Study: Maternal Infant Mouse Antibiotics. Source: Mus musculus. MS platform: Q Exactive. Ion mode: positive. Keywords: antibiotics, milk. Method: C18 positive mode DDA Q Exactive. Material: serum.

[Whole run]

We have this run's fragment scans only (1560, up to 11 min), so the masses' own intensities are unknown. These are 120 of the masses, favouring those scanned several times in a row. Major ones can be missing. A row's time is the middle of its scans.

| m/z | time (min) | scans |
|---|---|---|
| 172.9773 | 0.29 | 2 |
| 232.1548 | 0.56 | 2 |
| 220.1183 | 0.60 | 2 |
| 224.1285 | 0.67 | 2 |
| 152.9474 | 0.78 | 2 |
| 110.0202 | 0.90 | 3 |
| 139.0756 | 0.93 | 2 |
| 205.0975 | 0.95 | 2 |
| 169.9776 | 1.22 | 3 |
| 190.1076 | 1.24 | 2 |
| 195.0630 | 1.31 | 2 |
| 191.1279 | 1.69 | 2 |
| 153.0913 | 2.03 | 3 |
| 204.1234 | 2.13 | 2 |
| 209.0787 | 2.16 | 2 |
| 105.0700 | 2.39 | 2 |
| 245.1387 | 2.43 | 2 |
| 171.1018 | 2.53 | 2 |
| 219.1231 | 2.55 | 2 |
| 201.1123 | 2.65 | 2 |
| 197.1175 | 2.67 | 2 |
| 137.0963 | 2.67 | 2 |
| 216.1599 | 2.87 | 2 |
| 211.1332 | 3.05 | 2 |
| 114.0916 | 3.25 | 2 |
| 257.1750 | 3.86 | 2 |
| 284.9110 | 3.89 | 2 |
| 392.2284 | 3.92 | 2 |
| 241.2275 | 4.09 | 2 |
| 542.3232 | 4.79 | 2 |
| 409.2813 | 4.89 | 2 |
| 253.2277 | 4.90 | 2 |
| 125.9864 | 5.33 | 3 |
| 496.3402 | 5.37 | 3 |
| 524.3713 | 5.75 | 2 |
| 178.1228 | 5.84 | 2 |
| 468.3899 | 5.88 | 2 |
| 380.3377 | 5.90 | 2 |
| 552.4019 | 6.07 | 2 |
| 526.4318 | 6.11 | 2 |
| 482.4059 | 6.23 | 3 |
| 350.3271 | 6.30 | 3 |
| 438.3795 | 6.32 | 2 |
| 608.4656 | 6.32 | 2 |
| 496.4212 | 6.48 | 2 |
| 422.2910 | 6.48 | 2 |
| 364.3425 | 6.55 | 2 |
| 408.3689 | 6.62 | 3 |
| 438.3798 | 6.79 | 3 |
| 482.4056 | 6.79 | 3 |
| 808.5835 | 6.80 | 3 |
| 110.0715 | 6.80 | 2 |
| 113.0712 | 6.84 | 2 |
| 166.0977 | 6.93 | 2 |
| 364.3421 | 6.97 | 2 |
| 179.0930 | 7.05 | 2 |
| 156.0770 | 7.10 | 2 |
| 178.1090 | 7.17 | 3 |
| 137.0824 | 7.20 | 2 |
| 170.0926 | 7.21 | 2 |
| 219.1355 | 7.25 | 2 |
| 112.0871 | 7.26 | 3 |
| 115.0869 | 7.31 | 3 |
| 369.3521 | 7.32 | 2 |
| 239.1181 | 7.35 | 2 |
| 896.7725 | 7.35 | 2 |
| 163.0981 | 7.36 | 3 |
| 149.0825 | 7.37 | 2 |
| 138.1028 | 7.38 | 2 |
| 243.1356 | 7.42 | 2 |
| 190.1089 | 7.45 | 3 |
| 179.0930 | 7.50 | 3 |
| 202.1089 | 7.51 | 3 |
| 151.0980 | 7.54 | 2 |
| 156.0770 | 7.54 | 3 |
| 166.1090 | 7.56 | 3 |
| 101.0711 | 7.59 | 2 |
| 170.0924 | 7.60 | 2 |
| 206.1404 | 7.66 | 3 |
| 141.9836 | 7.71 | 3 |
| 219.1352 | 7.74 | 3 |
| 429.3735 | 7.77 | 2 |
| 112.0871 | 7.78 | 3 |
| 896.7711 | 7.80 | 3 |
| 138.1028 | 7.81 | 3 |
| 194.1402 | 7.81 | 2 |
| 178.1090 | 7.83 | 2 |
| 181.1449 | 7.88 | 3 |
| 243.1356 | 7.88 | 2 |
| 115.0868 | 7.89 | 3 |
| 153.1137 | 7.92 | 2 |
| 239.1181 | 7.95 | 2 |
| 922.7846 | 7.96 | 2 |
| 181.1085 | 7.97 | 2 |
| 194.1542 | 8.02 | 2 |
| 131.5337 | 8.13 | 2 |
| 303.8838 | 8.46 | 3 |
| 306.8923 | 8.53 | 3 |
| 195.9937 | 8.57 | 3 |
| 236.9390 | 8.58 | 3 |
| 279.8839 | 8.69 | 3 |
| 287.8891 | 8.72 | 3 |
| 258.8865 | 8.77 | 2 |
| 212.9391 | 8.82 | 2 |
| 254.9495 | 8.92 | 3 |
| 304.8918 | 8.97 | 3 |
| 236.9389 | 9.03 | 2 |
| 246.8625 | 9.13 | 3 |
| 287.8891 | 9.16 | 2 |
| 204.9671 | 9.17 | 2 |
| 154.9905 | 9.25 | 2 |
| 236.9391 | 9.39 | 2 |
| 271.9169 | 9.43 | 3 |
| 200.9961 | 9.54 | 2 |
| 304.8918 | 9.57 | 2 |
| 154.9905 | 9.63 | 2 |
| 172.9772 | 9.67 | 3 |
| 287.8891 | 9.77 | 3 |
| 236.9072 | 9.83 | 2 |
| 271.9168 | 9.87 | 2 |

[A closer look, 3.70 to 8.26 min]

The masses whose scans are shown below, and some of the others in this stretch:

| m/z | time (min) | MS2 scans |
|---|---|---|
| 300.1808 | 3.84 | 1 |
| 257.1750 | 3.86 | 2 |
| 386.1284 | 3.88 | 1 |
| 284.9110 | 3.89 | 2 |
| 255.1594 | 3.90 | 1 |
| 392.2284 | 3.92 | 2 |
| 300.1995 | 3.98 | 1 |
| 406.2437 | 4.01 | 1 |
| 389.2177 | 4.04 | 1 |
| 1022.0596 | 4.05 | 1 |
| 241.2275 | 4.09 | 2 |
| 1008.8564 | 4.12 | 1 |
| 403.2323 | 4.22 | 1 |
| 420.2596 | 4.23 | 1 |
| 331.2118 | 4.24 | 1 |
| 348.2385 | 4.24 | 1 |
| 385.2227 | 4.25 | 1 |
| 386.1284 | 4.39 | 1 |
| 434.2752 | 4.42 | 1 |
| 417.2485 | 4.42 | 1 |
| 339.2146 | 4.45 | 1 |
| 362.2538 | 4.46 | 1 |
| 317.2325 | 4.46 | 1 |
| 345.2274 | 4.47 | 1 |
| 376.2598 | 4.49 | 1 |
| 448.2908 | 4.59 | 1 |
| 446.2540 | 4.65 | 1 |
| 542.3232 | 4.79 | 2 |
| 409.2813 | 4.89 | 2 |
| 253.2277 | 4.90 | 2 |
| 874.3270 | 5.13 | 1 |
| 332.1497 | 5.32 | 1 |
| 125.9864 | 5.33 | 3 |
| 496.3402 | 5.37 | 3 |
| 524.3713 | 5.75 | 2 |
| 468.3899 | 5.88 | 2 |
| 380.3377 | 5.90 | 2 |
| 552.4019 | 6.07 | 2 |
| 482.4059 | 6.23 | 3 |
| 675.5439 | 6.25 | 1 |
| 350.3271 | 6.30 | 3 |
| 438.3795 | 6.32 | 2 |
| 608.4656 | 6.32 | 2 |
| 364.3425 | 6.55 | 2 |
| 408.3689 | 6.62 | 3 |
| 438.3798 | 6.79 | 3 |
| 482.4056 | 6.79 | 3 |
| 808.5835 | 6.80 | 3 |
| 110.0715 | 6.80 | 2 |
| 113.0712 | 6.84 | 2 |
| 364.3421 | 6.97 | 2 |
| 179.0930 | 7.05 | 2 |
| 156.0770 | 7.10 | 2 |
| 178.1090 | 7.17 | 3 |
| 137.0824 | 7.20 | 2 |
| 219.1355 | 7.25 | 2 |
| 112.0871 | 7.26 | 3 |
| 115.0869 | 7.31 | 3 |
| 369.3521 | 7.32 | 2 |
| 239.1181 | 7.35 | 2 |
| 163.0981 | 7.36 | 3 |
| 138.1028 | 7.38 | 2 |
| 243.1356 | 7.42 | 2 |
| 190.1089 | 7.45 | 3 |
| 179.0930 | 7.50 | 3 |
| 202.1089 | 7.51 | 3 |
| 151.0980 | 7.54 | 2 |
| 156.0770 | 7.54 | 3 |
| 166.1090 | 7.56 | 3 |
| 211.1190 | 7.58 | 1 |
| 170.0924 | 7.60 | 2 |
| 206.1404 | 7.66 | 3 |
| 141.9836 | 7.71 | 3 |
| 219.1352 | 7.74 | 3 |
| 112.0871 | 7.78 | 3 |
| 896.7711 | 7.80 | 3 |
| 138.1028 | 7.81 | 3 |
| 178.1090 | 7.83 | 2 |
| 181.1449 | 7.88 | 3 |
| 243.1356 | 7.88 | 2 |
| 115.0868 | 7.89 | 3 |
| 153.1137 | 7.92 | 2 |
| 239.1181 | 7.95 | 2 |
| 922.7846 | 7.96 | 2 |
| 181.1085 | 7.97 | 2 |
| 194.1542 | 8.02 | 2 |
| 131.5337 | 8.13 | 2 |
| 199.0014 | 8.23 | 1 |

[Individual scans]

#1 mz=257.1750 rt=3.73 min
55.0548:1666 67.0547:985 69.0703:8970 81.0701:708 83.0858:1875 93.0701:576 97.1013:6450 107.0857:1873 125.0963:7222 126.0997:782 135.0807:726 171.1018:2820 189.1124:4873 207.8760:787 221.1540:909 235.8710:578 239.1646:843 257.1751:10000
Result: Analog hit: Azelaic acid | O=C(O)CCCCCCCC(=O)O | [M+H]+ | delta +68.0626 | +C5H8. 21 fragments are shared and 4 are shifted. That gives C14H24O4 ([M+H]+). Treat the relationship as a lead only.
Peak assignments: m/z 55.0548 C4H7+; m/z 67.0547 C5H7+ (loss of C9H18O4); m/z 69.0703 C5H9+ (loss of C9H16O4); m/z 81.0701 C6H9+ (loss of C8H16O4); m/z 83.0858 C6H11+ (loss of C8H14O4); m/z 93.0701 C7H9+ (loss of C7H16O4); m/z 97.1013 C7H13+ (loss of C7H12O4); m/z 107.0857 C8H11+ (loss of C6H14O4); m/z 125.0963 C8H13O+ (loss of C6H12O3); m/z 135.0807 C9H11O+; m/z 171.1018 C9H15O3+ (loss of C5H10O); m/z 189.1124 C9H17O4+ (loss of C5H8); m/z 221.1540 C14H21O2+ (loss of 2 H2O); m/z 239.1646 C14H23O3+ (loss of H2O); m/z 257.1751 C14H25O4+ precursor

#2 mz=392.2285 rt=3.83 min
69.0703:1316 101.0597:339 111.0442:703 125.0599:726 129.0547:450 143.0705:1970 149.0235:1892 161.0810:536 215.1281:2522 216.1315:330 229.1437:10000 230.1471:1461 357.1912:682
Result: C18H34NO8+; most likely C18H30O8 as [M+NH4]+. No structure assigned. (p = 0.98). Class: Carboxylic acids and derivatives.
Peak assignments: m/z 69.0703 C5H9+; m/z 111.0442 C6H7O2+; m/z 125.0599 C7H9O2+; m/z 129.0547 C6H9O3+; m/z 143.0705 C7H11O3+; m/z 149.0235 C8H5O3+; m/z 161.0810 C7H13O4+; m/z 215.1281 C11H19O4+ (loss of C7H15NO4); m/z 229.1437 C12H21O4+ (loss of C6H13NO4); m/z 357.1912 C18H29O7+ (loss of H2O + NH3)
Ranked candidates for C18H30O8 [M+NH4]+: CC(C)(COC(=O)CCCCCC(=O)O)COC(=O)CCCCC(=O)O (in silico): 0.17; CC(CCOC(=O)CCCCC(=O)O)CCOC(=O)CCCCC(=O)O: 0.03; not listed: 0.80

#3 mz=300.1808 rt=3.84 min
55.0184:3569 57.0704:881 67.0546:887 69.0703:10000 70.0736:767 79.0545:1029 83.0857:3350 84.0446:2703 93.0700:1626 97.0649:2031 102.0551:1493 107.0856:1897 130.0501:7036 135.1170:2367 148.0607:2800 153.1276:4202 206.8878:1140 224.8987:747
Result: The ion is C15H26NO5+. (p = 1.00). Class: Carboxylic acids and derivatives.
Peak assignments: m/z 55.0184 C3H3O+; m/z 57.0704 C4H9+; m/z 67.0546 C5H7+; m/z 69.0703 C5H9+; m/z 79.0545 C6H7+; m/z 83.0857 C6H11+; m/z 84.0446 C4H6NO+; m/z 93.0700 C7H9+; m/z 97.0649 C6H9O+; m/z 102.0551 C4H8NO2+ (loss of C11H18O3); m/z 107.0856 C8H11+ (loss of C7H15NO5); m/z 130.0501 C5H8NO3+ (loss of C10H18O2); m/z 135.1170 C10H15+ (loss of C5H11NO5); m/z 148.0607 C5H10NO4+ (loss of C10H16O); m/z 153.1276 C10H17O+ (loss of C5H9NO4)

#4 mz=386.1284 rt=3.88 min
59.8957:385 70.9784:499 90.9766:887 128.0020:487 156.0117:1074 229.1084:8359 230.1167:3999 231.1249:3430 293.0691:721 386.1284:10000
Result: C18H20N5O3S+; most likely C18H19N5O3S as [M+H]+. No structure assigned. (p = 0.97). Class: Benzene and substituted derivatives.
Peak assignments: m/z 156.0117 C6H6NO2S+; m/z 229.1084 C12H13N4O+ (loss of C6H7NO2S); m/z 230.1167 C12H14N4O+•; m/z 231.1249 C12H15N4O+ (loss of C6H5NO2S); m/z 386.1284 C18H20N5O3S+ precursor
Ranked candidates for C18H19N5O3S [M+H]+: Nc1ccc(S(=O)(=O)Nc2nc3ccccc3nc2N2CCOCC2)cc1: 0.11; not listed: 0.89

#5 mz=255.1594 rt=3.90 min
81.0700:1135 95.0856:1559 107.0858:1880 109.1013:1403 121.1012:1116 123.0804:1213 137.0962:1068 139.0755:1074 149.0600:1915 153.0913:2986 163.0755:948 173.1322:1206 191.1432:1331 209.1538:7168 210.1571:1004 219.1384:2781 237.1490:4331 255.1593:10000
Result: C14H23O4+; most likely C14H22O4 as [M+H]+. No structure assigned. (p = 0.96).
Peak assignments: m/z 81.0700 C6H9+ (loss of C8H14O4); m/z 95.0856 C7H11+ (loss of C7H12O4); m/z 107.0858 C8H11+ (loss of C6H12O4); m/z 109.1013 C8H13+ (loss of C6H10O4); m/z 121.1012 C9H13+ (loss of C5H10O4); m/z 123.0804 C8H11O+ (loss of C6H12O3); m/z 137.0962 C9H13O+ (loss of C5H10O3); m/z 139.0755 C8H11O2+ (loss of C6H12O2); m/z 153.0913 C9H13O2+ (loss of C5H10O2); m/z 173.1322 C13H17+; m/z 191.1432 C13H19O+ (loss of CH2O2 + H2O); m/z 209.1538 C13H21O2+ (loss of CH2O2); m/z 219.1384 C14H19O2+ (loss of 2 H2O); m/z 237.1490 C14H21O3+ (loss of H2O); m/z 255.1593 C14H23O4+ precursor
Ranked candidates for C14H22O4 [M+H]+: 4-methyl-2-octyl-5-oxo-2H-furan-3-carboxylic acid, CCCCCCCCC1OC(=O)C(C)=C1C(=O)O: 0.19; not listed: 0.81

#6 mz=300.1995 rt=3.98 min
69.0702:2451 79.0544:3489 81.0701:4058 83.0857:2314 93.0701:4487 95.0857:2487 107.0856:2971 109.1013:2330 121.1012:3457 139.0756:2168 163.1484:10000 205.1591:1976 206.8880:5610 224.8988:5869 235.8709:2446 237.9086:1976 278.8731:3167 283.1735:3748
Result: The ion is C16H30NO2S+. (p = 0.93).
Peak assignments: m/z 69.0702 C5H9+; m/z 79.0544 C6H7+; m/z 81.0701 C6H9+; m/z 83.0857 C6H11+; m/z 93.0701 C7H9+; m/z 95.0857 C7H11+; m/z 107.0856 C8H11+ (loss of C8H19NO2S); m/z 109.1013 C8H13+ (loss of C8H17NO2S); m/z 121.1012 C9H13+ (loss of C7H17NO2S); m/z 139.0756 C8H11O2+ (loss of C8H19NS); m/z 163.1484 C12H19+ (loss of C4H11NO2S); m/z 205.1591 C14H21O+; m/z 283.1735 C16H27O2S+ (loss of NH3)

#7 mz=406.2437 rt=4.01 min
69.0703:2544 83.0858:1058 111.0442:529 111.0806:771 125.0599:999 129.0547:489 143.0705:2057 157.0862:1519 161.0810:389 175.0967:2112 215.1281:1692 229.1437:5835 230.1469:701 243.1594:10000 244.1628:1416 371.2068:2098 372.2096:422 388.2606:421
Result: C19H36NO8+; most likely C19H32O8 as [M+NH4]+. No structure assigned. (p = 0.96). Class: Carboxylic acids and derivatives.
Peak assignments: m/z 69.0703 C5H9+; m/z 83.0858 C6H11+; m/z 111.0442 C6H7O2+; m/z 111.0806 C7H11O+; m/z 125.0599 C7H9O2+; m/z 129.0547 C6H9O3+; m/z 143.0705 C7H11O3+; m/z 157.0862 C8H13O3+; m/z 175.0967 C8H15O4+; m/z 215.1281 C11H19O4+ (loss of C8H17NO4); m/z 229.1437 C12H21O4+ (loss of C7H15NO4); m/z 243.1594 C13H23O4+ (loss of C6H13NO4); m/z 371.2068 C19H31O7+ (loss of H2O + NH3)

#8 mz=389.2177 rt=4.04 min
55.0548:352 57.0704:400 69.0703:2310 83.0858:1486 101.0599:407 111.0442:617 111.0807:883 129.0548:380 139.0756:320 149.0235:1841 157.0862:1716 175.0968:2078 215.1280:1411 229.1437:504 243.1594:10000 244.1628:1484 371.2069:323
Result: Elutes with scan 7, and together they fit one molecule, C19H32O8, as [M+NH4]+ there and [M+H]+ here. So this ion is probably C19H33O8+.
Peak assignments: m/z 57.0704 C4H9+; m/z 69.0703 C5H9+; m/z 83.0858 C6H11+; m/z 101.0599 C5H9O2+; m/z 111.0442 C6H7O2+; m/z 111.0807 C7H11O+; m/z 149.0235 C8H5O3+; m/z 157.0862 C8H13O3+; m/z 175.0968 C8H15O4+; m/z 215.1280 C11H19O4+ (loss of C8H14O4); m/z 229.1437 C12H21O4+ (loss of C7H12O4); m/z 243.1594 C13H23O4+ (loss of C6H10O4)

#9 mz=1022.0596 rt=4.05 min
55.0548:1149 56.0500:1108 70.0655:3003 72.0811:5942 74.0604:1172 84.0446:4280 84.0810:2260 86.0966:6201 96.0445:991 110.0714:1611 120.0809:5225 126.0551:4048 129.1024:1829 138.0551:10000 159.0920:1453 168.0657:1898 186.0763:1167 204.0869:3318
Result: By mass alone: 168.0657 C8H10NO3+, 159.0920 C10H11N2+, 138.0551 C7H8NO2+, 129.1024 C6H13N2O+, 126.0551 C6H8NO2+, 120.0809 C8H10N+, 110.0714 C5H8N3+, 96.0445 C5H6NO+, 86.0966 C5H12N+, 84.0810 C5H10N+, 84.0446 C4H6NO+, 74.0604 C3H8NO+, 72.0811 C4H10N+, 70.0655 C4H8N+, 56.0500 C3H6N+, 55.0548 C4H7+. No formula scored well. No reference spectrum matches.

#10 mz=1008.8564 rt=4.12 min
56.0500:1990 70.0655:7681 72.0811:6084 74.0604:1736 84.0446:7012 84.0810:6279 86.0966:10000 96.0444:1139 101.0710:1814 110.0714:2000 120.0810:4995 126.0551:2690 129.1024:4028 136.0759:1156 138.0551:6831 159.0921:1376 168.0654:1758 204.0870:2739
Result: By mass alone: 168.0654 C8H10NO3+, 159.0921 C10H11N2+, 138.0551 C7H8NO2+, 136.0759 C8H10NO+, 129.1024 C6H13N2O+, 126.0551 C6H8NO2+, 120.0810 C8H10N+, 110.0714 C5H8N3+, 101.0710 C4H9N2O+, 96.0444 C5H6NO+, 86.0966 C5H12N+, 84.0810 C5H10N+, 84.0446 C4H6NO+, 74.0604 C3H8NO+, 72.0811 C4H10N+, 70.0655 C4H8N+, 56.0500 C3H6N+. No formula scored well. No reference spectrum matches.

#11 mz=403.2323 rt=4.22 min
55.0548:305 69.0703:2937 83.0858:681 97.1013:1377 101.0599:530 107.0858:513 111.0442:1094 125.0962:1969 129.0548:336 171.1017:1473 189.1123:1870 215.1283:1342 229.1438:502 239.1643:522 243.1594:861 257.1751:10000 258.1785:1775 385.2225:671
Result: C20H35O8+; most likely C20H34O8 as [M+H]+. No structure assigned. (p = 0.98).
Peak assignments: m/z 69.0703 C5H9+; m/z 83.0858 C6H11+; m/z 97.1013 C7H13+; m/z 101.0599 C5H9O2+; m/z 107.0858 C8H11+; m/z 111.0442 C6H7O2+; m/z 125.0962 C8H13O+; m/z 171.1017 C9H15O3+; m/z 189.1123 C9H17O4+; m/z 215.1283 C11H19O4+ (loss of C9H16O4); m/z 229.1438 C12H21O4+ (loss of C8H14O4); m/z 239.1643 C14H23O3+ (loss of C6H12O5); m/z 243.1594 C13H23O4+ (loss of C7H12O4); m/z 257.1751 C14H25O4+ (loss of C6H10O4); m/z 385.2225 C20H33O7+ (loss of H2O)
Ranked candidates for C20H34O8 [M+H]+: CC(C)(COC(=O)CCCCCCCC(=O)O)COC(=O)CCCCC(=O)O (in silico): 0.18; not listed: 0.82

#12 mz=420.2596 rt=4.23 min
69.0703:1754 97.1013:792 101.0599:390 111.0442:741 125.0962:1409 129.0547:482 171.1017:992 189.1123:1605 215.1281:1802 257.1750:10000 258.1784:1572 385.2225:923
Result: Appears at about the same time as scan 11, and the two masses fit one molecule, C20H34O8, as [M+H]+ there and [M+NH4]+ here. So this ion is probably C20H38NO8+.
Peak assignments: m/z 69.0703 C5H9+; m/z 97.1013 C7H13+; m/z 111.0442 C6H7O2+; m/z 125.0962 C8H13O+; m/z 129.0547 C6H9O3+; m/z 171.1017 C9H15O3+; m/z 189.1123 C9H17O4+; m/z 215.1281 C11H19O4+; m/z 257.1750 C14H25O4+ (loss of C6H13NO4); m/z 385.2225 C20H33O7+ (loss of H2O + NH3)
Ranked candidates for C20H34O8 [M+NH4]+: CC(C)(COC(=O)CCCCCCCC(=O)O)COC(=O)CCCCC(=O)O (in silico): 0.21; not listed: 0.79

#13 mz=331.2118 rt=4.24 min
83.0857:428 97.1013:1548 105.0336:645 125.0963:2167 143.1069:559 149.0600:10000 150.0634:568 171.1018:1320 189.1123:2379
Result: Tentative composition C17H31O6+. (p = 0.70).
Peak assignments: m/z 83.0857 C6H11+; m/z 97.1013 C7H13+; m/z 105.0336 C7H5O+; m/z 125.0963 C8H13O+; m/z 143.1069 C8H15O2+ (loss of C9H16O4); m/z 149.0600 C9H9O2+; m/z 171.1018 C9H15O3+ (loss of C8H16O3); m/z 189.1123 C9H17O4+ (loss of C8H14O2)
Ranked candidates for C17H30O6 [M+H]+: O=C(O)CCCCCCCOC(=O)CCCCCCCC(=O)O (in silico): 0.10; not listed: 0.90

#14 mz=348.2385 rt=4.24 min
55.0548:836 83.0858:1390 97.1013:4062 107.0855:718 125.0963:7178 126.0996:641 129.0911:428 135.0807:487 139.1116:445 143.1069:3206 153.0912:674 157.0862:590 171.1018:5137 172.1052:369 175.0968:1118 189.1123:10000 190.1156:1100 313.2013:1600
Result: C17H34NO6+; most likely C17H30O6 as [M+NH4]+. No structure assigned. (p = 0.97). Class: Fatty Acyls.
Peak assignments: m/z 55.0548 C4H7+; m/z 83.0858 C6H11+; m/z 97.1013 C7H13+; m/z 107.0855 C8H11+; m/z 125.0963 C8H13O+; m/z 129.0911 C7H13O2+; m/z 135.0807 C9H11O+; m/z 139.1116 C9H15O+; m/z 143.1069 C8H15O2+; m/z 153.0912 C9H13O2+; m/z 157.0862 C8H13O3+ (loss of C9H21NO3); m/z 171.1018 C9H15O3+ (loss of C8H19NO3); m/z 175.0968 C8H15O4+ (loss of C9H19NO2); m/z 189.1123 C9H17O4+ (loss of C8H17NO2); m/z 313.2013 C17H29O5+ (loss of H2O + NH3)

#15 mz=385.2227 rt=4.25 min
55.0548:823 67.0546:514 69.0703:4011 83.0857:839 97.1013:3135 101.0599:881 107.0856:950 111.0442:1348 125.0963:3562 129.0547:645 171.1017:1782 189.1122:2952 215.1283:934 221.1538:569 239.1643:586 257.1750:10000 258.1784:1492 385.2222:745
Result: Elutes with scan 11, and the two masses fit one molecule, C20H34O8, as [M+H]+ there and [M+H-H2O]+ here. So this ion is probably C20H33O7+.
Peak assignments: m/z 55.0548 C4H7+; m/z 67.0546 C5H7+; m/z 69.0703 C5H9+; m/z 83.0857 C6H11+; m/z 97.1013 C7H13+; m/z 101.0599 C5H9O2+; m/z 107.0856 C8H11+; m/z 111.0442 C6H7O2+; m/z 125.0963 C8H13O+; m/z 129.0547 C6H9O3+; m/z 171.1017 C9H15O3+; m/z 189.1122 C9H17O4+ (loss of C11H16O3); m/z 215.1283 C11H19O4+ (loss of C9H14O3); m/z 221.1538 C14H21O2+ (loss of C6H12O5); m/z 239.1643 C14H23O3+ (loss of C6H10O4); m/z 257.1750 C14H25O4+ (loss of C6H8O3); m/z 385.2222 C20H33O7+ precursor

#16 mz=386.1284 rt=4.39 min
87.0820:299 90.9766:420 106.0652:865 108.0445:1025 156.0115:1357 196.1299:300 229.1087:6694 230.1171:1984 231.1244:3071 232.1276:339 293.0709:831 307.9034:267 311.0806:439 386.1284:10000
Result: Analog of Sulfapyrazole (Cc1cc(NS(=O)(=O)c2ccc(N)cc2)n(-c2ccccc2)n1); mass difference +57.0215, +C2H3NO. (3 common, 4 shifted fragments) Ion C18H20N5O3S+, neutral C18H19N5O3S. Treat the relationship as a lead only.
Peak assignments: m/z 106.0652 C7H8N+; m/z 108.0445 C6H6NO+; m/z 156.0115 C6H6NO2S+; m/z 229.1087 C12H13N4O+ (loss of C6H7NO2S); m/z 230.1171 C14H16NO2+ (loss of C4H4N4OS); m/z 231.1244 C12H15N4O+ (loss of C6H5NO2S); m/z 293.0709 C12H13N4O3S+ (loss of C6H7N); m/z 386.1284 C18H20N5O3S+ precursor

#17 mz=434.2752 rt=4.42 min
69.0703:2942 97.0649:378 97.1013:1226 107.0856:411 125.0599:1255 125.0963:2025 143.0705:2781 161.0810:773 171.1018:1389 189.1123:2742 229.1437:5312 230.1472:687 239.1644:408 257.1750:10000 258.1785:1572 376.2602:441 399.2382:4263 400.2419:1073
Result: C21H40NO8+; most likely C21H36O8 as [M+NH4]+. No structure assigned. (p = 0.99).
Peak assignments: m/z 69.0703 C5H9+; m/z 97.1013 C7H13+; m/z 107.0856 C8H11+; m/z 125.0599 C7H9O2+; m/z 125.0963 C8H13O+; m/z 143.0705 C7H11O3+; m/z 161.0810 C7H13O4+; m/z 171.1018 C9H15O3+; m/z 189.1123 C9H17O4+; m/z 229.1437 C12H21O4+; m/z 239.1644 C14H23O3+ (loss of C7H17NO5); m/z 257.1750 C14H25O4+ (loss of C7H15NO4); m/z 399.2382 C21H35O7+ (loss of H2O + NH3)
Ranked candidates for C21H36O8 [M+NH4]+: CC(C)(COC(=O)CCCCCCCC(=O)O)COC(=O)CCCCCC(=O)O (in silico): 0.21; not listed: 0.79

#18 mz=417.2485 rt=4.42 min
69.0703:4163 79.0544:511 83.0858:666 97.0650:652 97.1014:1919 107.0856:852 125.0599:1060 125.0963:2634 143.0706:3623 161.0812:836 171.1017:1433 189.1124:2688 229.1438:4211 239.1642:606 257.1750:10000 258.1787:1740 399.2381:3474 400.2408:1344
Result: Comes out with scan 17, and the two masses fit one molecule, C21H36O8, as [M+NH4]+ there and [M+H]+ here. The ion is then C21H37O8+.
Peak assignments: m/z 69.0703 C5H9+; m/z 79.0544 C6H7+; m/z 83.0858 C6H11+; m/z 97.0650 C6H9O+; m/z 97.1014 C7H13+; m/z 107.0856 C8H11+; m/z 125.0599 C7H9O2+; m/z 125.0963 C8H13O+; m/z 143.0706 C7H11O3+; m/z 161.0812 C7H13O4+; m/z 171.1017 C9H15O3+; m/z 189.1124 C9H17O4+; m/z 229.1438 C12H21O4+ (loss of C9H16O4); m/z 239.1642 C14H23O3+ (loss of C7H14O5); m/z 257.1750 C14H25O4+ (loss of C7H12O4); m/z 399.2381 C21H35O7+ (loss of H2O)
Ranked candidates for C21H36O8 [M+H]+: CC(C)(COC(=O)CCCCCCCC(=O)O)COC(=O)CCCCCC(=O)O (in silico): 0.18; not listed: 0.82

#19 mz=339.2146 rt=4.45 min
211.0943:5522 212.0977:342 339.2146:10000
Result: C17H32NaO5+; most likely C17H32O5 as [M+Na]+. No structure assigned. (p = 0.97).
Peak assignments: m/z 211.0943 C9H16NaO4+ (loss of C8H16O); m/z 339.2146 C17H32NaO5+ precursor
Ranked candidates for C17H32O5 [M+Na]+: CCC(CCC(C)O)COC(=O)CCCCCCCC(=O)O (in silico): 0.11; O=C(O)CCCCCCCC(=O)OCCCCCCCCO (in silico): 0.06; not listed: 0.83

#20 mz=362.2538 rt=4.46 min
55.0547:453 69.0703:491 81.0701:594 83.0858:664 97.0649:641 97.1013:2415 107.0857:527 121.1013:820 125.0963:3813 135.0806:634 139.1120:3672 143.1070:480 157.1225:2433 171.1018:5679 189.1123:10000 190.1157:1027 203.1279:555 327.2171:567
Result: C18H36NO6+; most likely C18H32O6 as [M+NH4]+. No structure assigned. (p = 0.99). Class: Fatty Acyls.
Peak assignments: m/z 55.0547 C4H7+; m/z 69.0703 C5H9+; m/z 81.0701 C6H9+; m/z 83.0858 C6H11+; m/z 97.0649 C6H9O+; m/z 97.1013 C7H13+; m/z 107.0857 C8H11+; m/z 121.1013 C9H13+; m/z 125.0963 C8H13O+; m/z 135.0806 C9H11O+; m/z 139.1120 C9H15O+; m/z 143.1070 C8H15O2+; m/z 157.1225 C9H17O2+; m/z 171.1018 C9H15O3+ (loss of C9H21NO3); m/z 189.1123 C9H17O4+ (loss of C9H19NO2); m/z 203.1279 C10H19O4+ (loss of C8H17NO2); m/z 327.2171 C18H31O5+ (loss of H2O + NH3)

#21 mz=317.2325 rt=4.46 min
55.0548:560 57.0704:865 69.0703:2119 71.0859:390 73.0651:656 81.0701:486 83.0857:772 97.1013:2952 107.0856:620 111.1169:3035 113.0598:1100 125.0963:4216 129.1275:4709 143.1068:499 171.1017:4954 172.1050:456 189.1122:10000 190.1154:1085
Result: Appears at about the same time as scan 19, and the two masses fit one molecule, C17H32O5, as [M+Na]+ there and [M+H]+ here. So this ion is probably C17H33O5+.
Peak assignments: m/z 55.0548 C4H7+; m/z 57.0704 C4H9+; m/z 69.0703 C5H9+; m/z 73.0651 C4H9O+; m/z 81.0701 C6H9+; m/z 83.0857 C6H11+; m/z 97.1013 C7H13+; m/z 107.0856 C8H11+; m/z 111.1169 C8H15+; m/z 113.0598 C6H9O2+; m/z 125.0963 C8H13O+ (loss of C9H20O4); m/z 129.1275 C8H17O+ (loss of C9H16O4); m/z 143.1068 C8H15O2+ (loss of C9H18O3); m/z 171.1017 C9H15O3+ (loss of C8H18O2); m/z 189.1122 C9H17O4+ (loss of C8H16O)

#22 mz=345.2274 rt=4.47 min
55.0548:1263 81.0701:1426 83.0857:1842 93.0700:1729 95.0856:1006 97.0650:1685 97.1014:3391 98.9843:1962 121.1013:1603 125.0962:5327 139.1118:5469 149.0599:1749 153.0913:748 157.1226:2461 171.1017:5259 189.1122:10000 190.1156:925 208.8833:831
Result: Elutes with scan 20, and the two masses fit one molecule, C18H32O6, as [M+NH4]+ there and [M+H]+ here. That would make the ion C18H33O6+.
Peak assignments: m/z 55.0548 C4H7+; m/z 81.0701 C6H9+; m/z 83.0857 C6H11+; m/z 93.0700 C7H9+; m/z 95.0856 C7H11+; m/z 97.0650 C6H9O+; m/z 97.1014 C7H13+; m/z 121.1013 C9H13+; m/z 125.0962 C8H13O+; m/z 139.1118 C9H15O+; m/z 149.0599 C9H9O2+; m/z 153.0913 C9H13O2+ (loss of C9H20O4); m/z 157.1226 C9H17O2+ (loss of C9H16O4); m/z 171.1017 C9H15O3+ (loss of C9H18O3); m/z 189.1122 C9H17O4+ (loss of C9H16O2)
Ranked candidates for C18H32O6 [M+H]+: O=C(O)CCCCCCCCOC(=O)CCCCCCCC(=O)O (in silico): 0.10; CCCCCCC(CC(=O)O)OC(=O)CCCCCCCC(=O)O (in silico): 0.03; not listed: 0.87

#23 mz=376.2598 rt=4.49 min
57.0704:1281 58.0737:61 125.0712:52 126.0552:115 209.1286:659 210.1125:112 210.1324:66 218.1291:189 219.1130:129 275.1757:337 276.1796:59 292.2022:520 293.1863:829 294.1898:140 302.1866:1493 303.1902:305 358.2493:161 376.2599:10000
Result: The ion is C21H34N3O3+. (p = 0.93). Class: Benzene and substituted derivatives.
Peak assignments: m/z 57.0704 C4H9+; m/z 126.0552 C6H8NO2+; m/z 209.1286 C11H17N2O2+ (loss of C10H17NO); m/z 210.1125 C11H16NO3+ (loss of C10H18N2); m/z 218.1291 C12H16N3O+ (loss of C9H18O2); m/z 219.1130 C12H15N2O2+ (loss of C9H19NO); m/z 275.1757 C16H23N2O2+ (loss of C5H11NO); m/z 292.2022 C16H26N3O2+ (loss of C5H8O); m/z 293.1863 C16H25N2O3+ (loss of C5H9N); m/z 302.1866 C17H24N3O2+ (loss of C4H10O); m/z 358.2493 C21H32N3O2+ (loss of H2O); m/z 376.2599 C21H34N3O3+ precursor

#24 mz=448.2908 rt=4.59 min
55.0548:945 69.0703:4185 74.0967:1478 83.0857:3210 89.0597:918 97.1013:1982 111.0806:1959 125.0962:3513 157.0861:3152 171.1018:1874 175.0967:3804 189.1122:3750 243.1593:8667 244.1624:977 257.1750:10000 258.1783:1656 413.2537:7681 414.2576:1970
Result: C22H42NO8+; most likely C22H38O8 as [M+NH4]+. No structure assigned. (p = 0.99).
Peak assignments: m/z 55.0548 C4H7+; m/z 69.0703 C5H9+; m/z 83.0857 C6H11+; m/z 89.0597 C4H9O2+; m/z 97.1013 C7H13+; m/z 111.0806 C7H11O+; m/z 125.0962 C8H13O+; m/z 157.0861 C8H13O3+; m/z 171.1018 C9H15O3+; m/z 175.0967 C8H15O4+; m/z 189.1122 C9H17O4+; m/z 243.1593 C13H23O4+; m/z 257.1750 C14H25O4+ (loss of C8H17NO4); m/z 413.2537 C22H37O7+ (loss of H2O + NH3)
Ranked candidates for C22H38O8 [M+NH4]+: CC(C)(COC(=O)CCCCCCCC(=O)O)COC(=O)CCCCCCC(=O)O (in silico): 0.18; not listed: 0.82

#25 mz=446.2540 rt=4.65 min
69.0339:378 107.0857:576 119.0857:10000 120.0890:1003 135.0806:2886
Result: C25H36NO6+; most likely C25H32O6 as [M+NH4]+. No structure assigned. (p = 0.90).
Peak assignments: m/z 107.0857 C8H11+; m/z 119.0857 C9H11+; m/z 135.0806 C9H11O+
Ranked candidates for C25H32O6 [M+NH4]+: Cc1ccc(C2OC(C(O)CO)C3OC(c4ccc(C)c(C)c4)OC(C)C3O2)cc1C: 0.13; Cc1ccc(C2OC3COC(c4ccc(C(C)C)cc4)OC3C(C(O)CO)O2)cc1C: 0.09; Cc1ccc(C2OCC3OC(c4ccc(C(C)C)cc4)OC(C(O)CO)C3O2)cc1C: 0.05; not listed: 0.73

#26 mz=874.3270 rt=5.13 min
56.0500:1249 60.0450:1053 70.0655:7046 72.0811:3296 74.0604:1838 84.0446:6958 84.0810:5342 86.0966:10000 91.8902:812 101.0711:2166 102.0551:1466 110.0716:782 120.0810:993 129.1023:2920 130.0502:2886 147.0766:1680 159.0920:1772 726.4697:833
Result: By mass alone: 159.0920 C10H11N2+, 147.0766 C5H11N2O3+, 130.0502 C5H8NO3+, 129.1023 C6H13N2O+, 120.0810 C8H10N+, 110.0716 C5H8N3+, 102.0551 C4H8NO2+, 101.0711 C4H9N2O+, 86.0966 C5H12N+, 84.0810 C5H10N+, 84.0446 C4H6NO+, 74.0604 C3H8NO+, 72.0811 C4H10N+, 70.0655 C4H8N+, 60.0450 C2H6NO+, 56.0500 C3H6N+. No formula scored well. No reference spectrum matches.

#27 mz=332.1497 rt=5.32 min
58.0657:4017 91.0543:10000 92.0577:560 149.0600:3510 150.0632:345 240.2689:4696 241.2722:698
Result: The ion is C18H22NO5+. (p = 0.93).
Peak assignments: m/z 91.0543 C7H7+; m/z 149.0600 C9H9O2+ (loss of C9H13NO3)

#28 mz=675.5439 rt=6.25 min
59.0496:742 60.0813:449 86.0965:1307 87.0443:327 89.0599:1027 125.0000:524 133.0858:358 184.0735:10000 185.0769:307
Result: SM 32:1;O2, C37H75N2O6P, [M+H]+; sphingomyelin by its class-specific fragments.
Peak assignments: m/z 59.0496 C3H7O+; m/z 60.0813 C3H10N+; m/z 86.0965 C5H12N+; m/z 125.0000 C2H6O4P+; m/z 184.0735 C5H15NO4P+

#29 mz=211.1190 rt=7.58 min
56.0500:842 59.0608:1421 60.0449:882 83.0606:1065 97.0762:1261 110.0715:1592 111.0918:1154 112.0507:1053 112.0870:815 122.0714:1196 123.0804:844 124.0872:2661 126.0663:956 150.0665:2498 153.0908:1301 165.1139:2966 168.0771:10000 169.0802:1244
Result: Tentative composition C9H15N4O2+. (p = 0.69).
Peak assignments: m/z 56.0500 C3H6N+ (loss of C6H9N3O2); m/z 59.0608 C2H7N2+ (loss of C7H8N2O2); m/z 60.0449 C2H6NO+ (loss of C7H9N3O); m/z 83.0606 C4H7N2+ (loss of C5H8N2O2); m/z 97.0762 C5H9N2+ (loss of C4H6N2O2); m/z 110.0715 C5H8N3+ (loss of C4H7NO2); m/z 111.0918 C6H11N2+ (loss of C3H4N2O2); m/z 112.0507 C4H6N3O+ (loss of C5H9NO); m/z 112.0870 C5H10N3+ (loss of C4H5NO2); m/z 122.0714 C6H8N3+ (loss of C3H7NO2); m/z 124.0872 C6H10N3+ (loss of C3H5NO2); m/z 126.0663 C5H8N3O+ (loss of C4H7NO); m/z 150.0665 C7H8N3O+ (loss of C2H7NO); m/z 165.1139 C8H13N4+ (loss of CH2O2); m/z 168.0771 C7H10N3O2+ (loss of C2H5N)

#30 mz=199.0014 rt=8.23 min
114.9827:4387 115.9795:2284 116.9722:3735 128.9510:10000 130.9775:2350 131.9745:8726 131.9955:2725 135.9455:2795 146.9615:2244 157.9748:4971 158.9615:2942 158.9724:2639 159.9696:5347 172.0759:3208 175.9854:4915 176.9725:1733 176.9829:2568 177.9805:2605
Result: Likely inorganic or metal-containing ion. (p = 0.65)

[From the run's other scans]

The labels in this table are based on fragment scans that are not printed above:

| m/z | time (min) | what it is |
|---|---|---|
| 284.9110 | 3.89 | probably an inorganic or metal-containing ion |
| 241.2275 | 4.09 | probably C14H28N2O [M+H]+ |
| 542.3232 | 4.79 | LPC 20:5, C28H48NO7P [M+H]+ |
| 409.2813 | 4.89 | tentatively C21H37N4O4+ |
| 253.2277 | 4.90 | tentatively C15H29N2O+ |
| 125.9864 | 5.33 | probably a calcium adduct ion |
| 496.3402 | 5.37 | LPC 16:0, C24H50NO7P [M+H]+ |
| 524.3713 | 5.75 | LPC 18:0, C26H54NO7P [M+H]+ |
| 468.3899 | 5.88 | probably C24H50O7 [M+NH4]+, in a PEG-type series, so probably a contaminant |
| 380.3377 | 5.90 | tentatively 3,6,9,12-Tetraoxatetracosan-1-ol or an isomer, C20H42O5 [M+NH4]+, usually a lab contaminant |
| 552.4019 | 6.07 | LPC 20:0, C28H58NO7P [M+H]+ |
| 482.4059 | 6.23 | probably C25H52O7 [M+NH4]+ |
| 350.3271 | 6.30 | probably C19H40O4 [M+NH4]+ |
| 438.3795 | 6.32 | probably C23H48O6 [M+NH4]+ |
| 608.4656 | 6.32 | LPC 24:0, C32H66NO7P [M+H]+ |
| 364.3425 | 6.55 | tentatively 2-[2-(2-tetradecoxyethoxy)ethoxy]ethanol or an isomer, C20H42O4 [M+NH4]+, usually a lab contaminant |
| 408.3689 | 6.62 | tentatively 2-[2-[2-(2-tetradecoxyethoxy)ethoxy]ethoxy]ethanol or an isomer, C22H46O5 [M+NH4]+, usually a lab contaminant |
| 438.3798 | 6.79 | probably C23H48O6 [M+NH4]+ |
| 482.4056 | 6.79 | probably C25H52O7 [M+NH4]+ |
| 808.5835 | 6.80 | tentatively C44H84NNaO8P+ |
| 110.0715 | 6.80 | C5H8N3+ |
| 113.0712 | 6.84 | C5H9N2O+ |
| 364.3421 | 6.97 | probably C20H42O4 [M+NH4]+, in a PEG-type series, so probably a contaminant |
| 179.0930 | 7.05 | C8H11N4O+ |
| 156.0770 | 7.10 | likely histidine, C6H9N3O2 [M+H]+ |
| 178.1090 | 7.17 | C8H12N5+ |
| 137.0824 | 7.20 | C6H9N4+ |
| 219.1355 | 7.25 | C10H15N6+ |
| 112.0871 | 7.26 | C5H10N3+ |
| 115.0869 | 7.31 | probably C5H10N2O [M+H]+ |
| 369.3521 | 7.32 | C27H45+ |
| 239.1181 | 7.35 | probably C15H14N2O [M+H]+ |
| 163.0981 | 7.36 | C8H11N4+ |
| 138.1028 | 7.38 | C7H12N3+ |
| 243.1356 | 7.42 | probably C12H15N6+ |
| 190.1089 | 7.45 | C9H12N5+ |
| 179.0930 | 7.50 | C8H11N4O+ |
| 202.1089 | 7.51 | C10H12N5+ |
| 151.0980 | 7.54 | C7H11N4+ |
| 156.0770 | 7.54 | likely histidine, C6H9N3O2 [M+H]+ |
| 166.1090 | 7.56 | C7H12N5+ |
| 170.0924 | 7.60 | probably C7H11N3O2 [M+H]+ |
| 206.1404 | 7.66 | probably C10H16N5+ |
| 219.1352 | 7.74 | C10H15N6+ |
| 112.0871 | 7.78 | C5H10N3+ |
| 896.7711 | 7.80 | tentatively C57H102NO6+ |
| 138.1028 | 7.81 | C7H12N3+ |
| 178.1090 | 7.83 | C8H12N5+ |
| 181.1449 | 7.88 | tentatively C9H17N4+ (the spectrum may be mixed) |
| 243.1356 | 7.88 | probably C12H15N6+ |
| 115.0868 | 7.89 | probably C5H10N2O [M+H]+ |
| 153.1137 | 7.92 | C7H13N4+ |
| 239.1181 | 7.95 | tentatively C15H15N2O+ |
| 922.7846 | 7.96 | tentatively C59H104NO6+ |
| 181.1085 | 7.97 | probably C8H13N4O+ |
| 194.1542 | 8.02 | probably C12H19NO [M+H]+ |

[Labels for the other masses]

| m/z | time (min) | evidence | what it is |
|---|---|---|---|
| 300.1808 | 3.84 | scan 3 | C15H26NO5+ |
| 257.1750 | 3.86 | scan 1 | probably C14H24O4 [M+H]+ |
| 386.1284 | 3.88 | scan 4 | probably C18H19N5O3S [M+H]+ |
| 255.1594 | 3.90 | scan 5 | probably C14H22O4 [M+H]+ |
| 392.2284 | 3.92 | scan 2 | probably C18H30O8 [M+NH4]+ |
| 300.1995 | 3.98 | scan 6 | C16H30NO2S+ |
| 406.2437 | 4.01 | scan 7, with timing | probably [M+NH4]+ of the molecule that gives 389.2177 (C19H32O8) |
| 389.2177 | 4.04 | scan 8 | probably C19H32O8 [M+H]+ |
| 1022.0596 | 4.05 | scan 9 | unlabelled |
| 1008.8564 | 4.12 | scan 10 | unlabelled |
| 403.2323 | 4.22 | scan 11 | probably C20H34O8 [M+H]+ |
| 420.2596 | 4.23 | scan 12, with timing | probably [M+NH4]+ of the molecule that gives 403.2323 (C20H34O8) |
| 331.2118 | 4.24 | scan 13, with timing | probably [M+H]+ of the molecule that gives 348.2385 (C17H30O6) |
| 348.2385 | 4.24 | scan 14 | probably C17H30O6 [M+NH4]+ |
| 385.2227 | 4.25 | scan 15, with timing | probably [M+H-H2O]+ of the molecule that gives 403.2323 (C20H34O8) |
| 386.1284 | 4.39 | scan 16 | C18H20N5O3S+ |
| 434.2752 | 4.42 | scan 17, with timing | probably [M+NH4]+ of the molecule that gives 417.2485 (C21H36O8) |
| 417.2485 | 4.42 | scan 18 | probably C21H36O8 [M+H]+ |
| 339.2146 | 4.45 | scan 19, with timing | probably [M+Na]+ of the molecule that gives 317.2325 (C17H32O5) |
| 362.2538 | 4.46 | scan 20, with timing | probably [M+NH4]+ of the molecule that gives 345.2274 (C18H32O6) |
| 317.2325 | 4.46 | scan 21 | probably C17H32O5 [M+H]+ |
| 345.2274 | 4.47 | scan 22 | probably C18H32O6 [M+H]+ |
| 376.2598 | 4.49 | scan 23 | C21H34N3O3+ |
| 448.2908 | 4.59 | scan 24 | probably C22H38O8 [M+NH4]+ |
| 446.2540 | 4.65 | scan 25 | probably C25H32O6 [M+NH4]+ |
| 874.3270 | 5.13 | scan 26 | unlabelled |
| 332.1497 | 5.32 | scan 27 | C18H22NO5+ |
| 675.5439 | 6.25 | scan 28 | SM 32:1;O2, C37H75N2O6P [M+H]+ |
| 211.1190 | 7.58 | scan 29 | tentatively C9H15N4O2+ |
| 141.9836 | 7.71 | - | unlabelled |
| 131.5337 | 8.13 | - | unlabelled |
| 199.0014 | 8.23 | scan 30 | probably an inorganic or metal-containing ion |

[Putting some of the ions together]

- At 4.04 min, 2 masses probably come from one molecule, C19H32O8: 389.2177 [M+H]+ and 406.2437 [M+NH4]+.
- At 4.22 min, 3 masses probably come from one molecule, C20H34O8: 403.2323 [M+H]+, 420.2596 [M+NH4]+ and 385.2227 [M+H-H2O]+.
- At 4.24 min, 2 masses probably come from one molecule, C17H30O6: 348.2385 [M+NH4]+ and 331.2118 [M+H]+.
- At 4.42 min, 2 masses probably come from one molecule, C21H36O8: 417.2485 [M+H]+ and 434.2752 [M+NH4]+.
- At 4.46 min, 2 masses probably come from one molecule, C17H32O5: 317.2325 [M+H]+ and 339.2146 [M+Na]+.
- At 4.47 min, 2 masses probably come from one molecule, C18H32O6: 345.2274 [M+H]+ and 362.2538 [M+NH4]+.